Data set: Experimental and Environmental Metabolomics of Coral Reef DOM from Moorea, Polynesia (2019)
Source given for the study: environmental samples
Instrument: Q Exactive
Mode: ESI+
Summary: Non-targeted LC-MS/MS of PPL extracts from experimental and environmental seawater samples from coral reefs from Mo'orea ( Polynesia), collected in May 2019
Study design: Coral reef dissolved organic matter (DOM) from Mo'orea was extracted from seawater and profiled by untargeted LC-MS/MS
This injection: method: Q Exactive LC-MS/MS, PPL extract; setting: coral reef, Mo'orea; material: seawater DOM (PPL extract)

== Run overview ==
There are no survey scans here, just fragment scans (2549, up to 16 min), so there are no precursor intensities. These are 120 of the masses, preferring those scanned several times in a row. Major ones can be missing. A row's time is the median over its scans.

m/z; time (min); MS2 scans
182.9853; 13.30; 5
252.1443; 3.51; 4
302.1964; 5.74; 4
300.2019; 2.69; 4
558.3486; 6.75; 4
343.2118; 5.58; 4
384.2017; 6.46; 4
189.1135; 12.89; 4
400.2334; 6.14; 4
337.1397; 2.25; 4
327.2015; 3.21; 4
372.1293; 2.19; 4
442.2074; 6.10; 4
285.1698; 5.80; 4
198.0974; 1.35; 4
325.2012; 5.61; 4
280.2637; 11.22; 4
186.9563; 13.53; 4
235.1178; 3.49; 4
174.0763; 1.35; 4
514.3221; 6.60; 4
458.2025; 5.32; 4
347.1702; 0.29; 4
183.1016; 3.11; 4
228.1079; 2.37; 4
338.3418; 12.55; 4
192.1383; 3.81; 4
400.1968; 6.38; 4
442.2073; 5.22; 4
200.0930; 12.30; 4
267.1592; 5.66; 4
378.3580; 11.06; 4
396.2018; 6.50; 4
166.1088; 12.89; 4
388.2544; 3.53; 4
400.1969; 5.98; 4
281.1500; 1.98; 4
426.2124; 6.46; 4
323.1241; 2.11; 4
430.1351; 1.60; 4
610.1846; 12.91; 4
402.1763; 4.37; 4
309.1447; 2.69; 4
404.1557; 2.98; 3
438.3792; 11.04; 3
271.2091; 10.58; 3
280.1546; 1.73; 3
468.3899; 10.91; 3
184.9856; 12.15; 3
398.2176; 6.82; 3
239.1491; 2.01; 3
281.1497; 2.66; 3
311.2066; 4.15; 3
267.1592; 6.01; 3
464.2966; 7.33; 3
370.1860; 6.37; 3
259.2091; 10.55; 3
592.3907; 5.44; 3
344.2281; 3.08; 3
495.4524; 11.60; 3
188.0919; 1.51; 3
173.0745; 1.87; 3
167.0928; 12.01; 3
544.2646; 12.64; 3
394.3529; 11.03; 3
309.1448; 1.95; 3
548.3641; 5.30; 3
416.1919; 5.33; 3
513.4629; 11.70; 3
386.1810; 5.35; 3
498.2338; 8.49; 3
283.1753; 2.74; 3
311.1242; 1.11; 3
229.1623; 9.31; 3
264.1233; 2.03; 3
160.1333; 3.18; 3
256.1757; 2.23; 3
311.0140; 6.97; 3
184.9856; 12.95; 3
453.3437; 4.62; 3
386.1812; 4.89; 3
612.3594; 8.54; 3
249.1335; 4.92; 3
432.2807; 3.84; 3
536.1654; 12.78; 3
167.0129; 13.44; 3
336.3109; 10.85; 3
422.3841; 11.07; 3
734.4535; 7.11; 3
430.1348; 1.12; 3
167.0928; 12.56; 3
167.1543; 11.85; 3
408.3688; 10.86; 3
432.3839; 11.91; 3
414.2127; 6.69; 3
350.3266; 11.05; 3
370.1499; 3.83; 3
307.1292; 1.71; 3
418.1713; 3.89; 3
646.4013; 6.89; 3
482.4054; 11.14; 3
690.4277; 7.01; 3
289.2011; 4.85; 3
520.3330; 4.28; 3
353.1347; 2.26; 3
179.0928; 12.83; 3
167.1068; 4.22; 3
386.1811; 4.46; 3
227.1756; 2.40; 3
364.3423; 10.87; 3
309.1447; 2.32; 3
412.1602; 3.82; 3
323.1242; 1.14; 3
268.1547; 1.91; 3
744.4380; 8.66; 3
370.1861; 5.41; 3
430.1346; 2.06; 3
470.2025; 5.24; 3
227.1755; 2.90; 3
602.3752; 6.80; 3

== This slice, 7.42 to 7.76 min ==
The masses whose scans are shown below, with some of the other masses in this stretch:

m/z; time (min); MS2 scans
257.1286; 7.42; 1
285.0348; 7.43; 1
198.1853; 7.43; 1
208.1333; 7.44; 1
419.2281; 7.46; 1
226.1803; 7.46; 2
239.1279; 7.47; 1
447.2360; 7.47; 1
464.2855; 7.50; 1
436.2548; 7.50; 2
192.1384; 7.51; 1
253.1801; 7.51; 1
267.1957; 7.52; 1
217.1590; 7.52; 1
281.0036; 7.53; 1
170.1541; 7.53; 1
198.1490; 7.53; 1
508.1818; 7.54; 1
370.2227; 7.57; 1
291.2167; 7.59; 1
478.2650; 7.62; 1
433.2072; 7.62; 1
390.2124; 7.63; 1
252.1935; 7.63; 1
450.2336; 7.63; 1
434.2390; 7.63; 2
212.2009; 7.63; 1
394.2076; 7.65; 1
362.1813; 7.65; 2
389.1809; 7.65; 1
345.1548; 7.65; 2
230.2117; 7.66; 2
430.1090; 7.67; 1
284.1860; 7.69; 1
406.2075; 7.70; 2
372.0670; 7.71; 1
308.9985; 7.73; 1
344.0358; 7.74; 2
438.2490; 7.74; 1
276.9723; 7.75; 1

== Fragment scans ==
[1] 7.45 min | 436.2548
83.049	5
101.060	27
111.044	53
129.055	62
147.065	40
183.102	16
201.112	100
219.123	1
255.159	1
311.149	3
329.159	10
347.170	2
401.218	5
[M+NH4]+ of C20H34O9; best candidate, uncertain: (AA-BD)2 linear, O=C(O)CCCCC(=O)OCCCCOC(=O)CCCCC(=O)OCCCCO. Estimated probability 0.63. Class: Hydroxy acids and derivatives.
Structure candidates for C20H34O9 [M+NH4]+, most likely first:
  63% (AA-BD)2 linear, O=C(O)CCCCC(=O)OCCCCOC(=O)CCCCC(=O)OCCCCO
  37% something else
Assigned peaks:
  401.218 = C20H33O8+
  201.112 = C10H17O4+
  183.102 = C10H15O3+
  147.065 = C6H11O4+
  129.055 = C6H9O3+
  111.044 = C6H7O2+
  101.060 = C5H9O2+
  83.049 = C5H7O+

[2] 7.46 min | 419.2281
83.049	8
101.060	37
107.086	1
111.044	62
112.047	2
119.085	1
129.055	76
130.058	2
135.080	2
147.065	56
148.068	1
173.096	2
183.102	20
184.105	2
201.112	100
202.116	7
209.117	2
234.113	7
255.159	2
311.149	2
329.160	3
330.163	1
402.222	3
Appears at about the same time as scan 1, and the two masses fit one molecule, C20H34O9, as [M+NH4]+ there and [M+H]+ here. [M+H]+ of C20H34O9. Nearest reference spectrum (AA-BD)2 linear, O=C(O)CCCCC(=O)OCCCCOC(=O)CCCCC(=O)OCCCCO; the fit is partial, so an isomer is as likely.
Assigned peaks:
  329.160 = C16H25O7+
  255.159 = C14H23O4+
  201.112 = C10H17O4+
  183.102 = C10H15O3+
  147.065 = C6H11O4+
  129.055 = C6H9O3+
  111.044 = C6H7O2+
  101.060 = C5H9O2+
  83.049 = C5H7O+

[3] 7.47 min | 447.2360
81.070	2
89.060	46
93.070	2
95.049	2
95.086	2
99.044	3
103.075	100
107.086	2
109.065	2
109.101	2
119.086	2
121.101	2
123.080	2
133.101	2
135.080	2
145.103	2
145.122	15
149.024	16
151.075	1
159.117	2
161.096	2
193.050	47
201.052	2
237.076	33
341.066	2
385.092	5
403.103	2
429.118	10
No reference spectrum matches. Tentative formulas, best first: C23H36NaO7+ 0.24. Low-mass fragments fit 145.122 C8H17O2+, 103.075 C5H11O2+, 89.060 C4H9O2+.

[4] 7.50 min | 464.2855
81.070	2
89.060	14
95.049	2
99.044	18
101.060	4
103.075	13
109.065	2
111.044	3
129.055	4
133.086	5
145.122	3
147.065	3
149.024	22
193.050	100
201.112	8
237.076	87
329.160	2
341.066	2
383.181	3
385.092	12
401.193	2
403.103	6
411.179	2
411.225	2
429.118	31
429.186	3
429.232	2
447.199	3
Ion C22H42NO9+, likely [M+NH4]+ of C22H38O9; structure open. A better scan would help confirm this. Estimated probability 0.80.
Assigned peaks:
  237.076 = C12H13O5+
  201.112 = C10H17O4+
  193.050 = C10H9O4+
  149.024 = C8H5O3+
  133.086 = C6H13O3+
  103.075 = C5H11O2+
  101.060 = C5H9O2+
  99.044 = C5H7O2+
  89.060 = C4H9O2+

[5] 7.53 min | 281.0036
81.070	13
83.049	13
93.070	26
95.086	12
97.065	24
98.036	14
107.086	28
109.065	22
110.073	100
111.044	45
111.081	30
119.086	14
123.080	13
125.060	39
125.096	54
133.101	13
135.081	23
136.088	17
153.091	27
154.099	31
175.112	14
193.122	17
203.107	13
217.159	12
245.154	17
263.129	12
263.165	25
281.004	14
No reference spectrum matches. No confident formula.

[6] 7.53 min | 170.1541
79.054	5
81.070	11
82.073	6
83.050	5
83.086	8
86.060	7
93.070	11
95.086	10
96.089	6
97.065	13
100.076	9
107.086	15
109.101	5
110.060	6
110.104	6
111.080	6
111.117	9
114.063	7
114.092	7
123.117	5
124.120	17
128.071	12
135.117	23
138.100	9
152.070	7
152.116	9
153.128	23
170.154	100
Ion C10H20NO+, likely [M+H]+ of C10H19NO; structure open. Estimated probability 0.86.
Assigned peaks:
  170.154 = C10H20NO+ (precursor)
  153.128 = C10H17O+
  135.117 = C10H15+
  123.117 = C9H15+
  114.092 = C6H12NO+
  111.117 = C8H15+
  111.080 = C7H11O+
  109.101 = C8H13+
  107.086 = C8H11+
  100.076 = C5H10NO+
  97.065 = C6H9O+
  95.086 = C7H11+
  93.070 = C7H9+
  86.060 = C4H8NO+
  83.086 = C6H11+
  83.050 = C5H7O+
  81.070 = C6H9+
  79.054 = C6H7+

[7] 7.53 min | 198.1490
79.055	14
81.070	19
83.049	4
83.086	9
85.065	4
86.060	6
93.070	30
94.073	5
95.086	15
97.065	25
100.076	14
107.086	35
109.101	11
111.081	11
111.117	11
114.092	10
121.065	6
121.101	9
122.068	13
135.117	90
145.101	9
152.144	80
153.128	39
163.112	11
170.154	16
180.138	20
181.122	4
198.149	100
Composition C11H20NO2+; not identified further. Estimated probability 1.00.
Assigned peaks:
  198.149 = C11H20NO2+ (precursor)
  181.122 = C11H17O2+
  180.138 = C11H18NO+
  170.154 = C10H20NO+
  163.112 = C11H15O+
  153.128 = C10H17O+
  152.144 = C10H18N+
  145.101 = C11H13+
  135.117 = C10H15+
  121.101 = C9H13+
  121.065 = C8H9O+
  114.092 = C6H12NO+
  111.117 = C8H15+
  111.081 = C7H11O+
  109.101 = C8H13+
  107.086 = C8H11+
  100.076 = C5H10NO+
  97.065 = C6H9O+
  95.086 = C7H11+
  93.070 = C7H9+
  86.060 = C4H8NO+
  85.065 = C5H9O+
  83.086 = C6H11+
  83.049 = C5H7O+
  81.070 = C6H9+
  79.055 = C6H7+

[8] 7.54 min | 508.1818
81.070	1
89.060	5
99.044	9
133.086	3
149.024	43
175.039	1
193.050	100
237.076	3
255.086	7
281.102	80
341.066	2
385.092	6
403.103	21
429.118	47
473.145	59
Tentatively O=C(OCCO)c1ccc(C(=O)OCCOC(=O)c2ccc(C(=O)OCCOCCO)cc2)cc1 or a related isomer (C24H26O11, [M+NH4]+). Estimated probability 0.51.
Structure candidates for C24H26O11 [M+NH4]+, most likely first:
  14% O=C(OCCO)c1ccc(C(=O)OCCOC(=O)c2ccc(C(=O)OCCOCCO)cc2)cc1
  86% something else
Assigned peaks:
  473.145 = C24H25O10+
  429.118 = C22H21O9+
  403.103 = C20H19O9+
  281.102 = C14H17O6+
  255.086 = C12H15O6+
  193.050 = C10H9O4+
  149.024 = C8H5O3+
  99.044 = C5H7O2+
  89.060 = C4H9O2+

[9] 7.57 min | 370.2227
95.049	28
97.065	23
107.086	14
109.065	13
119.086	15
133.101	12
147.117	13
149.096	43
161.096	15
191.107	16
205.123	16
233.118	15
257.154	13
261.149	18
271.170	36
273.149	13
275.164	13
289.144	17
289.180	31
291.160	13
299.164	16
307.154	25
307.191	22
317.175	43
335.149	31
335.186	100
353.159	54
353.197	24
Ion C19H32NO6+, likely [M+NH4]+ of C19H28O6; structure open. Estimated probability 0.94.
Assigned peaks:
  353.197 = C19H29O6+
  335.186 = C19H27O5+
  317.175 = C19H25O4+
  307.191 = C18H27O4+
  307.154 = C17H23O5+
  299.164 = C19H23O3+
  291.160 = C17H23O4+
  289.180 = C18H25O3+
  289.144 = C17H21O4+
  275.164 = C17H23O3+
  273.149 = C17H21O3+
  271.170 = C18H23O2+
  261.149 = C16H21O3+
  257.154 = C17H21O2+
  205.123 = C13H17O2+
  191.107 = C12H15O2+
  161.096 = C11H13O+
  149.096 = C10H13O+
  147.117 = C11H15+
  133.101 = C10H13+
  119.086 = C9H11+
  109.065 = C7H9O+
  107.086 = C8H11+
  97.065 = C6H9O+
  95.049 = C6H7O+

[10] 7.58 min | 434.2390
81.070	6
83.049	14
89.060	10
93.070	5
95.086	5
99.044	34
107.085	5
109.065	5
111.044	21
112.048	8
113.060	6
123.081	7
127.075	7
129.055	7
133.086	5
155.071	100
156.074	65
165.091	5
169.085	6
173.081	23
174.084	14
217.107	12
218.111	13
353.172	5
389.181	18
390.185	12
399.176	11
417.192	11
Ion formula probably C20H36NO9+. Estimated probability 0.55.
Assigned peaks:
  389.181 = C18H29O9+
  217.107 = C10H17O5+
  173.081 = C8H13O4+
  169.085 = C9H13O3+
  165.091 = C10H13O2+
  155.071 = C8H11O3+
  133.086 = C6H13O3+
  129.055 = C6H9O3+
  127.075 = C7H11O2+
  123.081 = C8H11O+
  113.060 = C6H9O2+
  111.044 = C6H7O2+
  109.065 = C7H9O+
  107.085 = C8H11+
  99.044 = C5H7O2+
  95.086 = C7H11+
  93.070 = C7H9+
  89.060 = C4H9O2+
  83.049 = C5H7O+
  81.070 = C6H9+

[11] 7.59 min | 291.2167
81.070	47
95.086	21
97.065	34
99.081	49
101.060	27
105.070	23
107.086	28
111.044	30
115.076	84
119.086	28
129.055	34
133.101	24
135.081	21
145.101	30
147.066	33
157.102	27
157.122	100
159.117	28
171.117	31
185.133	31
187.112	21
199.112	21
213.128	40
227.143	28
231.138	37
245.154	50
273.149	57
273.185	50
Ion formula probably C15H31O5+. A better scan would help confirm this. Estimated probability 0.74.
Assigned peaks:
  159.117 = C12H15+
  157.122 = C9H17O2+
  147.066 = C6H11O4+
  145.101 = C11H13+
  135.081 = C9H11O+
  133.101 = C10H13+
  129.055 = C6H9O3+
  119.086 = C9H11+
  115.076 = C6H11O2+
  111.044 = C6H7O2+
  107.086 = C8H11+
  105.070 = C8H9+
  101.060 = C5H9O2+
  99.081 = C6H11O+
  97.065 = C6H9O+
  95.086 = C7H11+
  81.070 = C6H9+

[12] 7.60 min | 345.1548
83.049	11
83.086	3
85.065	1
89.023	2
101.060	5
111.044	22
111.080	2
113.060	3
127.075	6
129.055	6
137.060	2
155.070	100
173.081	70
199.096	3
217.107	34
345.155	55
Composition C16H25O8+; not identified further. Estimated probability 0.92.
Assigned peaks:
  345.155 = C16H25O8+ (precursor)
  217.107 = C10H17O5+
  173.081 = C8H13O4+
  155.070 = C8H11O3+
  129.055 = C6H9O3+
  127.075 = C7H11O2+
  111.044 = C6H7O2+
  101.060 = C5H9O2+
  83.049 = C5H7O+

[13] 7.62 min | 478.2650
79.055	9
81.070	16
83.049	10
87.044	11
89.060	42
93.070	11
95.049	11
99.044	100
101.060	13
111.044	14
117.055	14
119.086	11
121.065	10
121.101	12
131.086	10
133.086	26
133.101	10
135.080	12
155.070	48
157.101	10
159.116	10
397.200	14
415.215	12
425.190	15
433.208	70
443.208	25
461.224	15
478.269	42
Ion C22H40NO10+, likely [M+NH4]+ of C22H36O10; structure open. A better scan would help confirm this. Estimated probability 0.78.
Assigned peaks:
  478.269 = C22H40NO10+ (precursor)
  433.208 = C20H33O10+
  159.116 = C12H15+
  157.101 = C12H13+
  155.070 = C8H11O3+
  135.080 = C9H11O+
  133.101 = C10H13+
  133.086 = C6H13O3+
  131.086 = C10H11+
  121.101 = C9H13+
  121.065 = C8H9O+
  119.086 = C9H11+
  117.055 = C5H9O3+
  111.044 = C6H7O2+
  101.060 = C5H9O2+
  99.044 = C5H7O2+
  95.049 = C6H7O+
  93.070 = C7H9+
  89.060 = C4H9O2+
  87.044 = C4H7O2+
  83.049 = C5H7O+
  81.070 = C6H9+
  79.055 = C6H7+

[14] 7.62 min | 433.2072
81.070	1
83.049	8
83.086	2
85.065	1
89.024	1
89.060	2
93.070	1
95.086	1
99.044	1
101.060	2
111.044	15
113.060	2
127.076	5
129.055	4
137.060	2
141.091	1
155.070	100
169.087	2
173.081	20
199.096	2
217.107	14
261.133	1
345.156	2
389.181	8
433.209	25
Composition C20H33O10+; not identified further. Estimated probability 0.94.
Assigned peaks:
  433.209 = C20H33O10+ (precursor)
  389.181 = C18H29O9+
  217.107 = C10H17O5+
  173.081 = C8H13O4+
  155.070 = C8H11O3+
  129.055 = C6H9O3+
  127.076 = C7H11O2+
  111.044 = C6H7O2+
  83.049 = C5H7O+

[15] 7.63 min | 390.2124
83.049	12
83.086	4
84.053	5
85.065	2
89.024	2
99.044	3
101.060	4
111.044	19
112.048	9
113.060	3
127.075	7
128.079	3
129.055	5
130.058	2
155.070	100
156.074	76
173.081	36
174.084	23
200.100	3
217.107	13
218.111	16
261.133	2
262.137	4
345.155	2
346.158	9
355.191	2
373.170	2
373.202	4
Ion C18H32NO8+, likely [M+NH4]+ of C18H28O8; structure open. Estimated probability 0.80.
Assigned peaks:
  217.107 = C10H17O5+
  173.081 = C8H13O4+
  155.070 = C8H11O3+
  129.055 = C6H9O3+
  127.075 = C7H11O2+
  111.044 = C6H7O2+
  101.060 = C5H9O2+
  83.049 = C5H7O+

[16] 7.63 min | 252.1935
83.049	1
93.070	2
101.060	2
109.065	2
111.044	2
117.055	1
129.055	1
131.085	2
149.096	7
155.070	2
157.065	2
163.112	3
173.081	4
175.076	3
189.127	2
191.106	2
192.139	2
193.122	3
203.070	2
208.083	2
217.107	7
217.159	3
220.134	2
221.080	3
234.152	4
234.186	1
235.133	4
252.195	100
Composition C13H27NNaO2+; not identified further. Another ion of the same compound would help confirm this.

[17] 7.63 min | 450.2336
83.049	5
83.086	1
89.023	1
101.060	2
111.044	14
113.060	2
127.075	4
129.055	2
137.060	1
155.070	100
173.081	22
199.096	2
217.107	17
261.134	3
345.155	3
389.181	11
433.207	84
Likely 1,4,7,14,17,20-hexaoxacyclohexacosane-8,13,21,26-tetrone, O=C1CCCCC(=O)OCCOCCOC(=O)CCCCC(=O)OCCOCCO1 (C20H32O10, [M+NH4]+). Estimated probability 0.73.
Structure candidates for C20H32O10 [M+NH4]+, most likely first:
  73% 1,4,7,14,17,20-hexaoxacyclohexacosane-8,13,21,26-tetrone, O=C1CCCCC(=O)OCCOCCOC(=O)CCCCC(=O)OCCOCCO1
  27% something else
Assigned peaks:
  433.207 = C20H33O10+
  389.181 = C18H29O9+
  217.107 = C10H17O5+
  173.081 = C8H13O4+
  155.070 = C8H11O3+
  111.044 = C6H7O2+
  83.049 = C5H7O+

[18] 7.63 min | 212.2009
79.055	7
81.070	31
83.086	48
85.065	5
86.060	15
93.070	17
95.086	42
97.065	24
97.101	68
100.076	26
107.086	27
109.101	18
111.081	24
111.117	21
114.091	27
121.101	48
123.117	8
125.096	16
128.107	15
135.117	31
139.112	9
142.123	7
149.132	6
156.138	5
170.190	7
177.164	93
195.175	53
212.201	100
Composition C13H26NO+; not identified further. Estimated probability 0.99.
Assigned peaks:
  212.201 = C13H26NO+ (precursor)
  195.175 = C13H23O+
  177.164 = C13H21+
  170.190 = C11H24N+
  156.138 = C9H18NO+
  149.132 = C11H17+
  142.123 = C8H16NO+
  139.112 = C9H15O+
  135.117 = C10H15+
  128.107 = C7H14NO+
  125.096 = C8H13O+
  123.117 = C9H15+
  114.091 = C6H12NO+
  111.117 = C8H15+
  111.081 = C7H11O+
  109.101 = C8H13+
  107.086 = C8H11+
  100.076 = C5H10NO+
  97.101 = C7H13+
  97.065 = C6H9O+
  95.086 = C7H11+
  93.070 = C7H9+
  86.060 = C4H8NO+
  85.065 = C5H9O+
  83.086 = C6H11+
  81.070 = C6H9+
  79.055 = C6H7+

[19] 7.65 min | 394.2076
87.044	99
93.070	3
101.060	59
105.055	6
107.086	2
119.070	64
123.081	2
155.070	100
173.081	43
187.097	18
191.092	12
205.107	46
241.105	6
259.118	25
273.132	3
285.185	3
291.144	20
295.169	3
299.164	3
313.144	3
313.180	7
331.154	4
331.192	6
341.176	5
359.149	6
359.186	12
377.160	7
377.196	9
Ion C17H32NO9+, likely [M+NH4]+ of C17H28O9; structure open. Estimated probability 1.00. Class: Carboxylic acids and derivatives.
Assigned peaks:
  291.144 = C13H23O7+
  259.118 = C12H19O6+
  205.107 = C9H17O5+
  191.092 = C8H15O5+
  187.097 = C9H15O4+
  173.081 = C8H13O4+
  155.070 = C8H11O3+
  119.070 = C5H11O3+
  105.055 = C4H9O3+
  101.060 = C5H9O2+
  87.044 = C4H7O2+

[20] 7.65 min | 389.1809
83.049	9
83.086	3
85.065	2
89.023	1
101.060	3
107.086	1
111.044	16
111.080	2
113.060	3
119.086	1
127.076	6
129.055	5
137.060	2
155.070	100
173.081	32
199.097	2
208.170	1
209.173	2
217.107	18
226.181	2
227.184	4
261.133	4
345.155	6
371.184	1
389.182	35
Tentatively 1,4,7,14,17-pentaoxacyclotricosane-8,13,18,23-tetrone, O=C1CCCCC(=O)OCCOC(=O)CCCCC(=O)OCCOCCO1 or a related isomer (C18H28O9, [M+H]+). Estimated probability 0.51.
Structure candidates, most likely first:
  11% 1,4,7,14,17-pentaoxacyclotricosane-8,13,18,23-tetrone, O=C1CCCCC(=O)OCCOC(=O)CCCCC(=O)OCCOCCO1 as [M+H]+
  5% O=C(CCCCC(=O)OCCOC(=O)CCCCC(=O)OCCO)OCCO as [M+H-H2O]+
  4% O=C(O)CCCCC(=O)OCCOCCOCCOC(=O)CCCCC(=O)O as [M+H-H2O]+
  80% something else
Assigned peaks:
  389.182 = C18H29O9+ (precursor)
  345.155 = C16H25O8+
  217.107 = C10H17O5+
  173.081 = C8H13O4+
  155.070 = C8H11O3+
  129.055 = C6H9O3+
  127.076 = C7H11O2+
  111.044 = C6H7O2+
  83.049 = C5H7O+

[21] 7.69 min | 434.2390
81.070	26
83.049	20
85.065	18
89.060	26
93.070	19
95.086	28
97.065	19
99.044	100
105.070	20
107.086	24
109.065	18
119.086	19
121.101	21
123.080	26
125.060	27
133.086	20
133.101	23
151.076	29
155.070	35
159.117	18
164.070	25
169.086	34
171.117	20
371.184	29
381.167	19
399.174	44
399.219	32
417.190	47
Composition C20H36NO9+; not identified further. A better scan would help confirm this. Estimated probability 0.94.
Assigned peaks:
  171.117 = C13H15+
  169.086 = C9H13O3+
  164.070 = C9H10NO2+
  159.117 = C12H15+
  155.070 = C8H11O3+
  151.076 = C9H11O2+
  133.101 = C10H13+
  133.086 = C6H13O3+
  125.060 = C7H9O2+
  123.080 = C8H11O+
  121.101 = C9H13+
  119.086 = C9H11+
  109.065 = C7H9O+
  107.086 = C8H11+
  105.070 = C8H9+
  99.044 = C5H7O2+
  97.065 = C6H9O+
  95.086 = C7H11+
  93.070 = C7H9+
  89.060 = C4H9O2+
  85.065 = C5H9O+
  83.049 = C5H7O+
  81.070 = C6H9+

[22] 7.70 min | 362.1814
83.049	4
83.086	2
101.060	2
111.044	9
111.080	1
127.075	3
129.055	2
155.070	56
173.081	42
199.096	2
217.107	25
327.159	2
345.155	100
Ion C16H28NO8+, likely [M+NH4]+ of C16H24O8; structure open. Estimated probability 0.99.
Structure candidates for C16H24O8 [M+NH4]+, most likely first:
  44% 1,4,11,14-tetraoxacycloicosane-5,10,15,20-tetrone, O=C1CCCCC(=O)OCCOC(=O)CCCCC(=O)OCCO1
  3% 1,6,11,16-tetraoxacycloicosane-2,5,12,15-tetrone, O=C1CCC(=O)OCCCCOC(=O)CCC(=O)OCCCCO1
  53% something else
Assigned peaks:
  345.155 = C16H25O8+
  217.107 = C10H17O5+
  173.081 = C8H13O4+
  155.070 = C8H11O3+
  111.044 = C6H7O2+

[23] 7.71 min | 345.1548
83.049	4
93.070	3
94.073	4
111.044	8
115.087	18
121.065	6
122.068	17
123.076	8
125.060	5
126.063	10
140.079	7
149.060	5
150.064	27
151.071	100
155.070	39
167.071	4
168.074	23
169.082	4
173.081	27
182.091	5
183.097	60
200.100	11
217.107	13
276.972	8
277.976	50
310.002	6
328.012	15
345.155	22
Appears at about the same time as scan 22, and together they fit one molecule, C16H24O8, as [M+NH4]+ there and [M+H]+ here. That would make the ion C16H25O8+.

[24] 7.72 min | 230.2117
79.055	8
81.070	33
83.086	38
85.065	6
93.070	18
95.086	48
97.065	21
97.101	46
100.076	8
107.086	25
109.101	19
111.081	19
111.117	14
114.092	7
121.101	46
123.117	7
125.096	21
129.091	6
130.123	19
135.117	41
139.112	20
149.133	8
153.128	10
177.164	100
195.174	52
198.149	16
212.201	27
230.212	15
Composition C13H28NO2+; not identified further. Estimated probability 0.99. Class: Fatty Acyls.
Assigned peaks:
  230.212 = C13H28NO2+ (precursor)
  212.201 = C13H26NO+
  195.174 = C13H23O+
  177.164 = C13H21+
  153.128 = C10H17O+
  149.133 = C11H17+
  135.117 = C10H15+
  130.123 = C7H16NO+
  129.091 = C7H13O2+
  125.096 = C8H13O+
  123.117 = C9H15+
  121.101 = C9H13+
  114.092 = C6H12NO+
  111.117 = C8H15+
  111.081 = C7H11O+
  109.101 = C8H13+
  107.086 = C8H11+
  100.076 = C5H10NO+
  97.101 = C7H13+
  97.065 = C6H9O+
  95.086 = C7H11+
  93.070 = C7H9+
  85.065 = C5H9O+
  83.086 = C6H11+
  81.070 = C6H9+
  79.055 = C6H7+

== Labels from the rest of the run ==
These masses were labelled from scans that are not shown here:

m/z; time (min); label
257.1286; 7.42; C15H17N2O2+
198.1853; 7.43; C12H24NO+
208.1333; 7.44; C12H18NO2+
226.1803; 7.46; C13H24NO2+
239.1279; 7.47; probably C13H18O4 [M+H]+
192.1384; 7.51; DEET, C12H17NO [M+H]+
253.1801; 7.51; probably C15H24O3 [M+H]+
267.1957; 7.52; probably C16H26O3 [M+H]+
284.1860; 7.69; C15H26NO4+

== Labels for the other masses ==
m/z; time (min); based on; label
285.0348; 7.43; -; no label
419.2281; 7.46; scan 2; tentatively (AA-BD)2 linear or an isomer, C20H34O9 [M+H]+, usually a lab contaminant
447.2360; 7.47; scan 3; no label
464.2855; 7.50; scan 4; probably C22H38O9 [M+NH4]+
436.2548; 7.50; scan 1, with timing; probably [M+NH4]+ of the molecule that gives 419.2281 (tentatively (AA-BD)2 linear or an isomer), usually a lab contaminant
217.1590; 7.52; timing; probably [M+H-2H2O]+ of the molecule that gives 253.1801 (C15H24O3)
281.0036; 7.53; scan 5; no label
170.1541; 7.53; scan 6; probably C10H19NO [M+H]+
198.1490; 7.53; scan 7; C11H20NO2+
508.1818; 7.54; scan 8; tentatively O=C(OCCO)c1ccc(C(=O)OCCOC(=O)c2ccc(C(=O)OCCOCCO)cc2)cc1 or an isomer, C24H26O11 [M+NH4]+, usually a lab contaminant
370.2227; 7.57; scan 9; probably C19H28O6 [M+NH4]+
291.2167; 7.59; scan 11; tentatively C15H31O5+
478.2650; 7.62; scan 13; probably C22H36O10 [M+NH4]+
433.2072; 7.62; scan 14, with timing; probably [M+H]+ of the molecule that gives 450.2336 (C20H32O10), usually a lab contaminant
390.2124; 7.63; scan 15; probably C18H28O8 [M+NH4]+
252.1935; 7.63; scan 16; probably C13H27NNaO2+
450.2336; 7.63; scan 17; likely 1,4,7,14,17,20-hexaoxacyclohexacosane-8,13,21,26-tetrone, C20H32O10 [M+NH4]+, usually a lab contaminant
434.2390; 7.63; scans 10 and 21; tentatively C20H36NO9+
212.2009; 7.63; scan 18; C13H26NO+
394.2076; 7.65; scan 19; probably C17H28O9 [M+NH4]+
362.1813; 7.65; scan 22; probably C16H24O8 [M+NH4]+
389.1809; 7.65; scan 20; tentatively 1,4,7,14,17-pentaoxacyclotricosane-8,13,18,23-tetrone or an isomer, C18H28O9 [M+H]+, usually a lab contaminant
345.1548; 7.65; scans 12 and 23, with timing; probably [M+H]+ of the molecule that gives 362.1813 (C16H24O8)
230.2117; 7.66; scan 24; C13H28NO2+
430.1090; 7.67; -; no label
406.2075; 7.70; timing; probably [M+NH4]+ of the molecule that gives 389.1809 (C18H28O9), usually a lab contaminant
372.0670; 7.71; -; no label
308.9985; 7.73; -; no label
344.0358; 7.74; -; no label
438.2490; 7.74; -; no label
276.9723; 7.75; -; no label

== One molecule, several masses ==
- At 7.46 min, 2 masses probably come from one molecule, tentatively (AA-BD)2 linear or an isomer (C20H34O9), usually a lab contaminant: 419.2281 [M+H]+ and 436.2548 [M+NH4]+.
- At 7.51 min, 2 masses probably come from one molecule, C15H24O3: 253.1801 [M+H]+ and 217.1590 [M+H-2H2O]+.
- At 7.63 min, 2 masses probably come from one molecule, likely 1,4,7,14,17,20-hexaoxacyclohexacosane-8,13,21,26-tetrone (C20H32O10), usually a lab contaminant: 450.2336 [M+NH4]+ and 433.2072 [M+H]+.
- At 7.65 min, 2 masses probably come from one molecule, C16H24O8: 362.1813 [M+NH4]+ and 345.1548 [M+H]+.
- At 7.65 min, 2 masses probably come from one molecule, tentatively 1,4,7,14,17-pentaoxacyclotricosane-8,13,18,23-tetrone or an isomer (C18H28O9), usually a lab contaminant: 389.1809 [M+H]+ and 406.2075 [M+NH4]+.